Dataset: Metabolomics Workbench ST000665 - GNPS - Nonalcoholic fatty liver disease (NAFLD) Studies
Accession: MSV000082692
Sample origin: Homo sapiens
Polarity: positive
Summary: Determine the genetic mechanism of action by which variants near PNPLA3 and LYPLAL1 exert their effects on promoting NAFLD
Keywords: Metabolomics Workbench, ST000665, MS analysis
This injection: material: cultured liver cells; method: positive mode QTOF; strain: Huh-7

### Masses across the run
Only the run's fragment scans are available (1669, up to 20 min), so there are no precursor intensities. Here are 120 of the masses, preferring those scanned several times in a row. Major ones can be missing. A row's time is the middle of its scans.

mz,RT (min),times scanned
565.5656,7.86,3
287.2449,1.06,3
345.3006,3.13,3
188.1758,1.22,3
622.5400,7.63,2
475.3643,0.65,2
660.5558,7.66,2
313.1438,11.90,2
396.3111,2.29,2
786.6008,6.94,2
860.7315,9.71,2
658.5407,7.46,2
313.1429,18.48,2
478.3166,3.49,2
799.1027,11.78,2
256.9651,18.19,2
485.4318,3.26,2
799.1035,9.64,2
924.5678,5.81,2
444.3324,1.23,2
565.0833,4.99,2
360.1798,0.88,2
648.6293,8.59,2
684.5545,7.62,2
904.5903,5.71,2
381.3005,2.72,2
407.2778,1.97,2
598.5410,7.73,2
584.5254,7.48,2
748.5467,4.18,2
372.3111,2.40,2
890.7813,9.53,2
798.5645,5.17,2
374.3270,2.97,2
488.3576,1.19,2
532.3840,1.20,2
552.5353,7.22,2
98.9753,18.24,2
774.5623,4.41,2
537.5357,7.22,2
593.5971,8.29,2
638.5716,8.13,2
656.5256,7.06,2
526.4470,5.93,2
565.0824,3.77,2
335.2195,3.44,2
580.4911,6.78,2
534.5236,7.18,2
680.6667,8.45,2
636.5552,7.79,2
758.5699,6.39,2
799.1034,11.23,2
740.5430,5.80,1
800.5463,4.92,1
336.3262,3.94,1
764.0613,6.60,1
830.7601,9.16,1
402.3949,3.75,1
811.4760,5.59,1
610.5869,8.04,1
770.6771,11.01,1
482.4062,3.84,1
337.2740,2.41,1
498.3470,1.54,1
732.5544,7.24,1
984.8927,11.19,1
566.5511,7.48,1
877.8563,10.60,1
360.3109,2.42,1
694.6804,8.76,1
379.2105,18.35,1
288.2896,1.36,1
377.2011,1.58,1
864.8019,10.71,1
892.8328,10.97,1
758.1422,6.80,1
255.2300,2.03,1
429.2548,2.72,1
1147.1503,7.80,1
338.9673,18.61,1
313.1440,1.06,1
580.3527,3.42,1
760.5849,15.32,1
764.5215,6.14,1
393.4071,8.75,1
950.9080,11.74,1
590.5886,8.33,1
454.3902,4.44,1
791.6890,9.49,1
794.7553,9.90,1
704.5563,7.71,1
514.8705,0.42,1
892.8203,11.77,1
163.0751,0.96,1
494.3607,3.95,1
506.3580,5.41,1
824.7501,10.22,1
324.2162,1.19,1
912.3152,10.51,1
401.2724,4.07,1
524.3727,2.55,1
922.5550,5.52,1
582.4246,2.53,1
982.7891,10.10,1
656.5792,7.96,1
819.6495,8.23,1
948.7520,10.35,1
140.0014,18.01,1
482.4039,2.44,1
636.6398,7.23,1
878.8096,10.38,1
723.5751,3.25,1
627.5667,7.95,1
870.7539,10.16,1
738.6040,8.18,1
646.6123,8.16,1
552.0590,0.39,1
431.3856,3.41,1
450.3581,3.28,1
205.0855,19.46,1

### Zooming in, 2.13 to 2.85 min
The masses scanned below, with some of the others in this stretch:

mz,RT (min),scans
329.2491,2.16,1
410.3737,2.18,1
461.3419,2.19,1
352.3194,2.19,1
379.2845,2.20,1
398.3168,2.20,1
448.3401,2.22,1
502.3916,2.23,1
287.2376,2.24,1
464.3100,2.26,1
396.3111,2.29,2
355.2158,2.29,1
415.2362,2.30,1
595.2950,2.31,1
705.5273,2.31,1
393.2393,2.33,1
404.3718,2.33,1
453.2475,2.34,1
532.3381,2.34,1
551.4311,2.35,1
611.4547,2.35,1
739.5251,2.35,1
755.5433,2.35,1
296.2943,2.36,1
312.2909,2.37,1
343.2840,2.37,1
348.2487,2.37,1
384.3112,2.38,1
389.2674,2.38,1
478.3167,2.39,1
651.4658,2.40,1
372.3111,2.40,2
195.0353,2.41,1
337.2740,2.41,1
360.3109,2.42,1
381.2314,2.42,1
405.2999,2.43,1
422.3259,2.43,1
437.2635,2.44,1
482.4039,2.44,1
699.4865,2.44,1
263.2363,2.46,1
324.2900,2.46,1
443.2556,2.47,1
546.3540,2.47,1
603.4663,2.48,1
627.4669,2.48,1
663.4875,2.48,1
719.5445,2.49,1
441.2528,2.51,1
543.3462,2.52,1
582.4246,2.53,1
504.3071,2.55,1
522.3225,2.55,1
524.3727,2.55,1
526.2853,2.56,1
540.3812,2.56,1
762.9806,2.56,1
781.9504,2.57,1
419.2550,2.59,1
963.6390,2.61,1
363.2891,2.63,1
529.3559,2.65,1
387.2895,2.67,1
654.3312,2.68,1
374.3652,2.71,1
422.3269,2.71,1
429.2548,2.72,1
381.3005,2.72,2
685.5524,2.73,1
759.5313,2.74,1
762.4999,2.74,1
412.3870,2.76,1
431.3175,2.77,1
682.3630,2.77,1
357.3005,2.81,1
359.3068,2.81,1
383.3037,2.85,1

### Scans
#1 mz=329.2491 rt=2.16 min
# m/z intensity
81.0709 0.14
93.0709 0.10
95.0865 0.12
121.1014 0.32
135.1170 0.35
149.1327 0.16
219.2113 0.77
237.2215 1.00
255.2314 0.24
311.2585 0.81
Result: Low-mass fragments fit 149.1327 C11H17+, 135.1170 C10H15+, 121.1014 C9H13+, 95.0865 C7H11+, 93.0709 C7H9+, 81.0709 C6H9+.

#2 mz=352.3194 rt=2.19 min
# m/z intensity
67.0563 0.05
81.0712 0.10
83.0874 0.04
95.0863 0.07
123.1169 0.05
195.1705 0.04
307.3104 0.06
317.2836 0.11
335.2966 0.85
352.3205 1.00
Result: Mass differences fit H2O + NH3 to 317.2836. Candidate ion formulas, none certain: C22H42NO2+ 0.82. The first would be C22H41NO2 as [M+H]+. Under C22H42NO2+: peaks explained: 335.2966 C22H39O2+, 317.2836 C22H37O+, 123.1169 C9H15+, 95.0863 C7H11+.

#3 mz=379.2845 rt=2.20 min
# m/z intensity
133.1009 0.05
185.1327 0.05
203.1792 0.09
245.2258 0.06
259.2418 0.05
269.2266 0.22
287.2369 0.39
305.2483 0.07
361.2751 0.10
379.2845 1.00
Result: The ion is C23H39O4+. Estimated probability 1.00. Likely class: Glycerolipids.
Fragment ions: m/z 133.1009 C10H13+ | m/z 185.1327 C14H17+ | m/z 203.1792 C15H23+ loss of C8H16O4 | m/z 245.2258 C18H29+ loss of C5H10O4 | m/z 259.2418 C19H31+ loss of C4H8O4 | m/z 269.2266 C20H29+ | m/z 287.2369 C20H31O+ loss of C3H8O3 | m/z 305.2483 C20H33O2+ loss of C3H6O2 | m/z 361.2751 C23H37O3+ loss of H2O | m/z 379.2845 C23H39O4+ precursor

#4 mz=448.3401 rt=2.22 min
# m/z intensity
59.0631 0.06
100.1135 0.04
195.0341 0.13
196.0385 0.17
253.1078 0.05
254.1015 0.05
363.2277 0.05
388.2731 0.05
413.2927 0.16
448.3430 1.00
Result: Tentative composition C27H46NO4+. This scan alone may not settle the call.

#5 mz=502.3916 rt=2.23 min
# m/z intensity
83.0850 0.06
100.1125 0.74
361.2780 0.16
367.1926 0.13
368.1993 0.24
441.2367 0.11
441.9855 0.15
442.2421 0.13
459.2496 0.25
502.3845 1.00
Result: Low-mass fragments fit 100.1125 C6H14N+, 83.0850 C6H11+.

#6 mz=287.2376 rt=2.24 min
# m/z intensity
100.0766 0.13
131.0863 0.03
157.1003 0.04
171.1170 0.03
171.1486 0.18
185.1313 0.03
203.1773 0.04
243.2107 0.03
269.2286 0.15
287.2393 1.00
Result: The ion is C20H31O+.

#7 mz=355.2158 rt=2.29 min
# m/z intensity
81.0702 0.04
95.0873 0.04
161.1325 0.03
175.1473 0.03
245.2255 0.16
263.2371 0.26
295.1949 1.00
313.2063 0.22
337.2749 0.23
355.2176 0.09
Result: Mass differences fit C2H2O to 313.2063, C2H4O2 to 295.1949.

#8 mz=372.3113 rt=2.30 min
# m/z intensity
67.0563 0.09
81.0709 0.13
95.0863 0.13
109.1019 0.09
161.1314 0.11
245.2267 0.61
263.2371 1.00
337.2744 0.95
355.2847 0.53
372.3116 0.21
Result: Level 3: C21H38O4 | [M+NH4]+ | MG 18:2 or isomer. (monoacylglycerol).
Fragment ions: m/z 81.0709 C6H9+ | m/z 95.0863 C7H11+ | m/z 109.1019 C8H13+ | m/z 245.2267 C18H29+ | m/z 263.2371 C18H31O+ | m/z 337.2744 C21H37O3+ loss of H2O + NH3 | m/z 372.3116 C21H42NO4+ precursor

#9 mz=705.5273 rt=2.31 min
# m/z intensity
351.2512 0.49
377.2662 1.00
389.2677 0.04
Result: Tentative composition C40H74NaO8+. Estimated probability 0.71.
Fragment ions: m/z 351.2512 C19H36NaO4+ | m/z 377.2662 C21H38NaO4+

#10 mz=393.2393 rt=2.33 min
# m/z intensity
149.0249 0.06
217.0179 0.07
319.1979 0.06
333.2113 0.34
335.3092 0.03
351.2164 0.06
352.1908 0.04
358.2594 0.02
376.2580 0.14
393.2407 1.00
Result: Comes out with scan 8, and together they fit one molecule, C21H38O4, as [M+NH4]+ there and [M+K]+ here. So this ion is probably C21H38KO4+.

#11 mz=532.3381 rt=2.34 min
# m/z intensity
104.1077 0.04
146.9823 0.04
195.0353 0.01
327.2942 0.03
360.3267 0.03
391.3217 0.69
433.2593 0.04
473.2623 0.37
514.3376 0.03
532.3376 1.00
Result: Tentative composition C27H51NO7P+. Estimated probability 0.67. Likely class: Glycerophospholipids.
Fragment ions: m/z 104.1077 C5H14NO+ | m/z 360.3267 C24H42NO+ loss of C3H9O6P | m/z 391.3217 C25H43O3+ loss of C2H8NO4P | m/z 532.3376 C27H51NO7P+ precursor

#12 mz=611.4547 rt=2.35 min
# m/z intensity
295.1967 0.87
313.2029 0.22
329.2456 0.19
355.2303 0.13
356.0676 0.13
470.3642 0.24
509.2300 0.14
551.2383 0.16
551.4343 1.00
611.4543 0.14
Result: Mass differences fit C2H4O2 to 551.4343.

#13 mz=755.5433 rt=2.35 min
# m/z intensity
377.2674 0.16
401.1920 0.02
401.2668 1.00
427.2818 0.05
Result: Candidate ion formulas, none certain: C39H80O11P+ 0.32.

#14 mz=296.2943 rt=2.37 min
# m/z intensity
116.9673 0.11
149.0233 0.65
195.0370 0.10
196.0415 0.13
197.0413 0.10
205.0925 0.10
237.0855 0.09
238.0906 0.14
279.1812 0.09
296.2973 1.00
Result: The ion is C19H38NO+. Another ion of the same compound would help confirm this.

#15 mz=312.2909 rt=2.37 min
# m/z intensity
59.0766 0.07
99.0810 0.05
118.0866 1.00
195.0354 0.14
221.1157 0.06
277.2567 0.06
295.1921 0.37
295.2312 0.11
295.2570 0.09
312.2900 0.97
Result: Tentative composition C19H38NO2+. Estimated probability 0.76.
Fragment ions: m/z 99.0810 C6H11O+ | m/z 118.0866 C5H12NO2+ loss of C14H26 | m/z 312.2900 C19H38NO2+ precursor

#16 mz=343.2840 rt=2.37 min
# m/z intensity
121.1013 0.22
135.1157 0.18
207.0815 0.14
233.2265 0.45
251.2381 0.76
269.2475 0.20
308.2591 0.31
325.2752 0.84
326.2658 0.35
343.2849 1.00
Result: The ion is C20H39O4+. Estimated probability 1.00.
Fragment ions: m/z 121.1013 C9H13+ | m/z 233.2265 C17H29+ | m/z 251.2381 C17H31O+ loss of C3H8O3 | m/z 269.2475 C17H33O2+ loss of C3H6O2 | m/z 325.2752 C20H37O3+ loss of H2O | m/z 343.2849 C20H39O4+ precursor

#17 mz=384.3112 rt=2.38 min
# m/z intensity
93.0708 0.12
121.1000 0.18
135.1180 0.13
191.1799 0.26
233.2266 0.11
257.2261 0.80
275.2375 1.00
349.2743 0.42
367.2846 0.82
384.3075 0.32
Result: Tentative composition C22H42NO4+. Another ion of the same compound would help confirm this. Estimated probability 0.90.
Fragment ions: m/z 93.0708 C7H9+ | m/z 135.1180 C10H15+ | m/z 191.1799 C14H23+ loss of C8H19NO4 | m/z 233.2266 C17H29+ loss of C5H13NO4 | m/z 257.2261 C19H29+ | m/z 275.2375 C19H31O+ | m/z 349.2743 C22H37O3+ loss of H2O + NH3 | m/z 367.2846 C22H39O4+ loss of NH3 | m/z 384.3075 C22H42NO4+ precursor

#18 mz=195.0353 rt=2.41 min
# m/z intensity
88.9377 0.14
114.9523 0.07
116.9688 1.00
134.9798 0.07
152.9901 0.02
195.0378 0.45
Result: Likely inorganic or metal-containing ion. Estimated probability 0.80.

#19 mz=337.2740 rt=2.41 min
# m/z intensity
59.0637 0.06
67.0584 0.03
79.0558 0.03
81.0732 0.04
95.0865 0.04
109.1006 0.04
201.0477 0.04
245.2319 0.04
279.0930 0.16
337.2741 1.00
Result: Appears at about the same time as scan 8, and the two masses fit one molecule, C21H38O4, as [M+NH4]+ there and [M+H-H2O]+ here. The ion is then C21H37O3+.

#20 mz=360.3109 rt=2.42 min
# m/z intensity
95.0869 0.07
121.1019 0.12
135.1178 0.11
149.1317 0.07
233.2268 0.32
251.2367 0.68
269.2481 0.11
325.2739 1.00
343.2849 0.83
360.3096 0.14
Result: Likely formula C20H38O4 ([M+NH4]+, ion C20H42NO4+). Estimated probability 0.95. Likely class: Glycerolipids.
Fragment ions: m/z 121.1019 C9H13+ | m/z 135.1178 C10H15+ | m/z 233.2268 C17H29+ | m/z 251.2367 C17H31O+ | m/z 269.2481 C17H33O2+ loss of C3H9NO2 | m/z 325.2739 C20H37O3+ loss of H2O + NH3 | m/z 343.2849 C20H39O4+ loss of NH3 | m/z 360.3096 C20H42NO4+ precursor

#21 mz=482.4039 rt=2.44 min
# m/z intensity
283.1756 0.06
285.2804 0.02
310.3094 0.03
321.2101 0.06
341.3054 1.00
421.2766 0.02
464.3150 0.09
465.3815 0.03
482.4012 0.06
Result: Tentative composition C25H56NO7+. The call may need more than this one scan. Much of the strong signal is not assigned to this ion.

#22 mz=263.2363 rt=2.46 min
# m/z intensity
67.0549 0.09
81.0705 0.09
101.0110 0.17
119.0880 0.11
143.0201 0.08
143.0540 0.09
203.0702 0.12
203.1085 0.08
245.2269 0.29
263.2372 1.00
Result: The ion is C18H31O+.

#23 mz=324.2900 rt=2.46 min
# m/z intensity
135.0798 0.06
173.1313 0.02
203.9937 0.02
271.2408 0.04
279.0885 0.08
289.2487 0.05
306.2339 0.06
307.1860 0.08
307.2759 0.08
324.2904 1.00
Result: Tentative composition C20H38NO2+.

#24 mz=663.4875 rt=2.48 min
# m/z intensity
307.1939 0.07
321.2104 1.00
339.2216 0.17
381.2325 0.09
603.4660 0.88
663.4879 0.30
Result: Mass differences fit C2H4O2 to 603.4660. Candidate ion formulas, none certain: C37H67N4O4S+ 0.14.

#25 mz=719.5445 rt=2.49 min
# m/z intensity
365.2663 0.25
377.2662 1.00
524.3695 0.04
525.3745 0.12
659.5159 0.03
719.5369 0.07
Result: Candidate ion formulas, none certain: C41H76NaO8+ 0.11.

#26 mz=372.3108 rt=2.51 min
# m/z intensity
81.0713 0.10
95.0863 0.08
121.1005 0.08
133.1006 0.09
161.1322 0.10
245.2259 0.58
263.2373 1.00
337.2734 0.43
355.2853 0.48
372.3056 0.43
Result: Lipid MG 18:2 (C21H38O4, [M+NH4]+); chains and positions are not fixed. Estimated probability 0.96.
Fragment ions: m/z 95.0863 C7H11+ | m/z 121.1005 C9H13+ | m/z 133.1006 C10H13+ | m/z 161.1322 C12H17+ | m/z 245.2259 C18H29+ | m/z 263.2373 C18H31O+ | m/z 337.2734 C21H37O3+ loss of H2O + NH3 | m/z 355.2853 C21H39O4+ loss of NH3

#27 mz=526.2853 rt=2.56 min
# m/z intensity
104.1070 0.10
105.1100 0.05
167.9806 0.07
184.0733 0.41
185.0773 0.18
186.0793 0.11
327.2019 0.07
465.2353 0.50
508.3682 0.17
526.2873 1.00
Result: Low-mass fragments fit 104.1070 C5H14NO+. Often a marker: 104.1070 (choline); isomers are possible.

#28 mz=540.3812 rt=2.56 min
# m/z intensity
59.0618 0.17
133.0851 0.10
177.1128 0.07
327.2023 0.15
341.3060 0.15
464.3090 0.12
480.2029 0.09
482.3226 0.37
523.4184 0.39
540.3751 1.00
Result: Unknown.

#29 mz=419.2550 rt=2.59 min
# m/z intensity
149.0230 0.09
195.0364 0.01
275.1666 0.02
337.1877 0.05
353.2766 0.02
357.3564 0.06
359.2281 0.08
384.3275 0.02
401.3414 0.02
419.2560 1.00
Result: Tentative composition C23H40KO4+. Another ion of the same compound would help confirm this.

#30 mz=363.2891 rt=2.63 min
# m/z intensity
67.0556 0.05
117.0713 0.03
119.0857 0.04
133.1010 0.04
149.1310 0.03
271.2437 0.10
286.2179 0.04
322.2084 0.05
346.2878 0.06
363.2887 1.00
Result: Tentative composition C23H39O3+.

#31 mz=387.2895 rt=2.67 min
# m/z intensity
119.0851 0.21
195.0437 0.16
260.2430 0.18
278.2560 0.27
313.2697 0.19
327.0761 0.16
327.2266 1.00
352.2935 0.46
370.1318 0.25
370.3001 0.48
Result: Tentative composition C25H39O3+.

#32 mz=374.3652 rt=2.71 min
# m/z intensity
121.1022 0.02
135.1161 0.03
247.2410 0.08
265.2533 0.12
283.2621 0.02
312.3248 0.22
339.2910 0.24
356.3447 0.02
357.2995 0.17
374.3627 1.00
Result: Tentative composition C22H48NO3+. This scan alone may not settle the call.

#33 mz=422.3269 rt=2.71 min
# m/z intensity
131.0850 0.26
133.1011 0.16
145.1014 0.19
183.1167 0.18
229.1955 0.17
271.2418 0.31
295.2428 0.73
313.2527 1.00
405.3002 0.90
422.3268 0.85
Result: The ion is C25H44NO4+. Estimated probability 1.00. Likely class: Glycerolipids.
Fragment ions: m/z 131.0850 C10H11+ | m/z 133.1011 C10H13+ | m/z 145.1014 C11H13+ | m/z 183.1167 C14H15+ | m/z 229.1955 C17H25+ loss of C8H19NO4 | m/z 271.2418 C20H31+ loss of C5H13NO4 | m/z 295.2428 C22H31+ | m/z 313.2527 C22H33O+ | m/z 405.3002 C25H41O4+ loss of NH3 | m/z 422.3268 C25H44NO4+ precursor

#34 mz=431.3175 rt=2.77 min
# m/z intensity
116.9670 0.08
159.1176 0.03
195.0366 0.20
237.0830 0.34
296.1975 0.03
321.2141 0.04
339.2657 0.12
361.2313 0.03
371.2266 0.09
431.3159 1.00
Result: Low-mass fragments fit 159.1176 C12H15+.

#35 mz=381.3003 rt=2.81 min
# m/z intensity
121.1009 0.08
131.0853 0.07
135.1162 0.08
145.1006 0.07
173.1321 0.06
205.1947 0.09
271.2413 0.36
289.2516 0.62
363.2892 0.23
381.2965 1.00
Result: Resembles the [M+H]+ spectrum of MG 18:2 (m/z 355.2843); the precursor differs by +C2H2. Likely C23H40O4, observed as [M+H]+. Most simply C2H2 more (two carbons and a double bond), position undetermined. The scaffold is a hypothesis.
Fragment ions: m/z 121.1009 C9H13+ | m/z 131.0853 C10H11+ | m/z 135.1162 C10H15+ | m/z 145.1006 C11H13+ | m/z 173.1321 C13H17+ | m/z 205.1947 C15H25+ loss of C8H16O4 | m/z 271.2413 C20H31+ | m/z 289.2516 C20H33O+ loss of C3H8O3 | m/z 363.2892 C23H39O3+ loss of H2O | m/z 381.2965 C23H41O4+ precursor

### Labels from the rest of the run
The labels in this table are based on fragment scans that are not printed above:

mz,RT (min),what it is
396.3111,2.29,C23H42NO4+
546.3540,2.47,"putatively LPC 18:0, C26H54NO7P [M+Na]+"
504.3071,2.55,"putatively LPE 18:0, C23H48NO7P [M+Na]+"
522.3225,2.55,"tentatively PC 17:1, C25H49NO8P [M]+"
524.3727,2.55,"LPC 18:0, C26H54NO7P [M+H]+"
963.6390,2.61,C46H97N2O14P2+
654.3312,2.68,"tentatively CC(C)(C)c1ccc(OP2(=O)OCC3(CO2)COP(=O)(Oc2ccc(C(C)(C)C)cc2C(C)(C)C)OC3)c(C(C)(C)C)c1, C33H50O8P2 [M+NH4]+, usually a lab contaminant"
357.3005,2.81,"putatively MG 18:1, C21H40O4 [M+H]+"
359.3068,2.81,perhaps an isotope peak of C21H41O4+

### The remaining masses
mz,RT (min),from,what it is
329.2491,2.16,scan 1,unassigned
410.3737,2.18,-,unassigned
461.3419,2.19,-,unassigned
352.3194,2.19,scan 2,unassigned
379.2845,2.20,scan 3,C23H39O4+
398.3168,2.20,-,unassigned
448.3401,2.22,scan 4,tentatively C27H46NO4+
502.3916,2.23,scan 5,unassigned
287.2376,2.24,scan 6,probably C20H31O+
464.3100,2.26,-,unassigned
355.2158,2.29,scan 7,unassigned
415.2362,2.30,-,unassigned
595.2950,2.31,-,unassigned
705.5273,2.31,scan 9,tentatively C40H74NaO8+
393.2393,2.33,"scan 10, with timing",probably [M+K]+ of the molecule that gives 372.3111 (MG 18:2)
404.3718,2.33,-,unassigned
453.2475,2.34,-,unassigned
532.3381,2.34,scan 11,tentatively C27H51NO7P+
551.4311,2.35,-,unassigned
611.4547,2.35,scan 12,unassigned
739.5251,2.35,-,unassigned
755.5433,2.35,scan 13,unassigned
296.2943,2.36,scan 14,probably C19H38NO+
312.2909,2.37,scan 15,tentatively C19H38NO2+
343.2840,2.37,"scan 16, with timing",probably [M+H]+ of the molecule that gives 360.3109 (C20H38O4)
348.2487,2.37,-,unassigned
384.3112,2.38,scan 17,tentatively C22H42NO4+
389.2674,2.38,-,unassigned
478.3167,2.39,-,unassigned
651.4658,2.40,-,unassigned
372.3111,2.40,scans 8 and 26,"MG 18:2, C21H38O4 [M+NH4]+"
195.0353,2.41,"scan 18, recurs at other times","probably an inorganic or metal-containing ion (perhaps background, or a peak's tail)"
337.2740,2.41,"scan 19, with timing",probably [M+H-H2O]+ of the molecule that gives 372.3111 (MG 18:2)
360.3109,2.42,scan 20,probably C20H38O4 [M+NH4]+
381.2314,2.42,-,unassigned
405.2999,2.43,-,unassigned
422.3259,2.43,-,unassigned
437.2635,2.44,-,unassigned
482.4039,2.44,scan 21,tentatively C25H56NO7+ (the spectrum may be mixed)
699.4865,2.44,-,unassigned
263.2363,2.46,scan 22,probably C18H31O+
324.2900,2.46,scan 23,tentatively C20H38NO2+
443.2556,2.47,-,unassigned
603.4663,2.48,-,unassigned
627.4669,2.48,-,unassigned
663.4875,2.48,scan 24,unassigned
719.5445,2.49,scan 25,unassigned
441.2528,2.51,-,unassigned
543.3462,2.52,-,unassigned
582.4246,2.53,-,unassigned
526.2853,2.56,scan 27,unassigned
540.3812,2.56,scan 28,unassigned
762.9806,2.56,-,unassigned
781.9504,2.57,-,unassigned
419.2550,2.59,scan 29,tentatively C23H40KO4+
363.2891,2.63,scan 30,tentatively C23H39O3+
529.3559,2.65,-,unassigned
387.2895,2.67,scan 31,tentatively C25H39O3+
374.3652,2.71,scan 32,tentatively C22H48NO3+
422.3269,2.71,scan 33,C25H44NO4+
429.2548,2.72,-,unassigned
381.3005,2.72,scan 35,probably C23H40O4 [M+H]+
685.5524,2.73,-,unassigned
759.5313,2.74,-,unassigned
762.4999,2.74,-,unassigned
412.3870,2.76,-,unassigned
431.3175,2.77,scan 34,unassigned
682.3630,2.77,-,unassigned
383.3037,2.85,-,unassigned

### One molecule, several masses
- At 2.40 min, 3 masses probably come from one molecule, MG 18:2 (C21H38O4): 372.3111 [M+NH4]+, 393.2393 [M+K]+ and 337.2740 [M+H-H2O]+.
- At 2.42 min, 2 masses probably come from one molecule, C20H38O4: 360.3109 [M+NH4]+ and 343.2840 [M+H]+.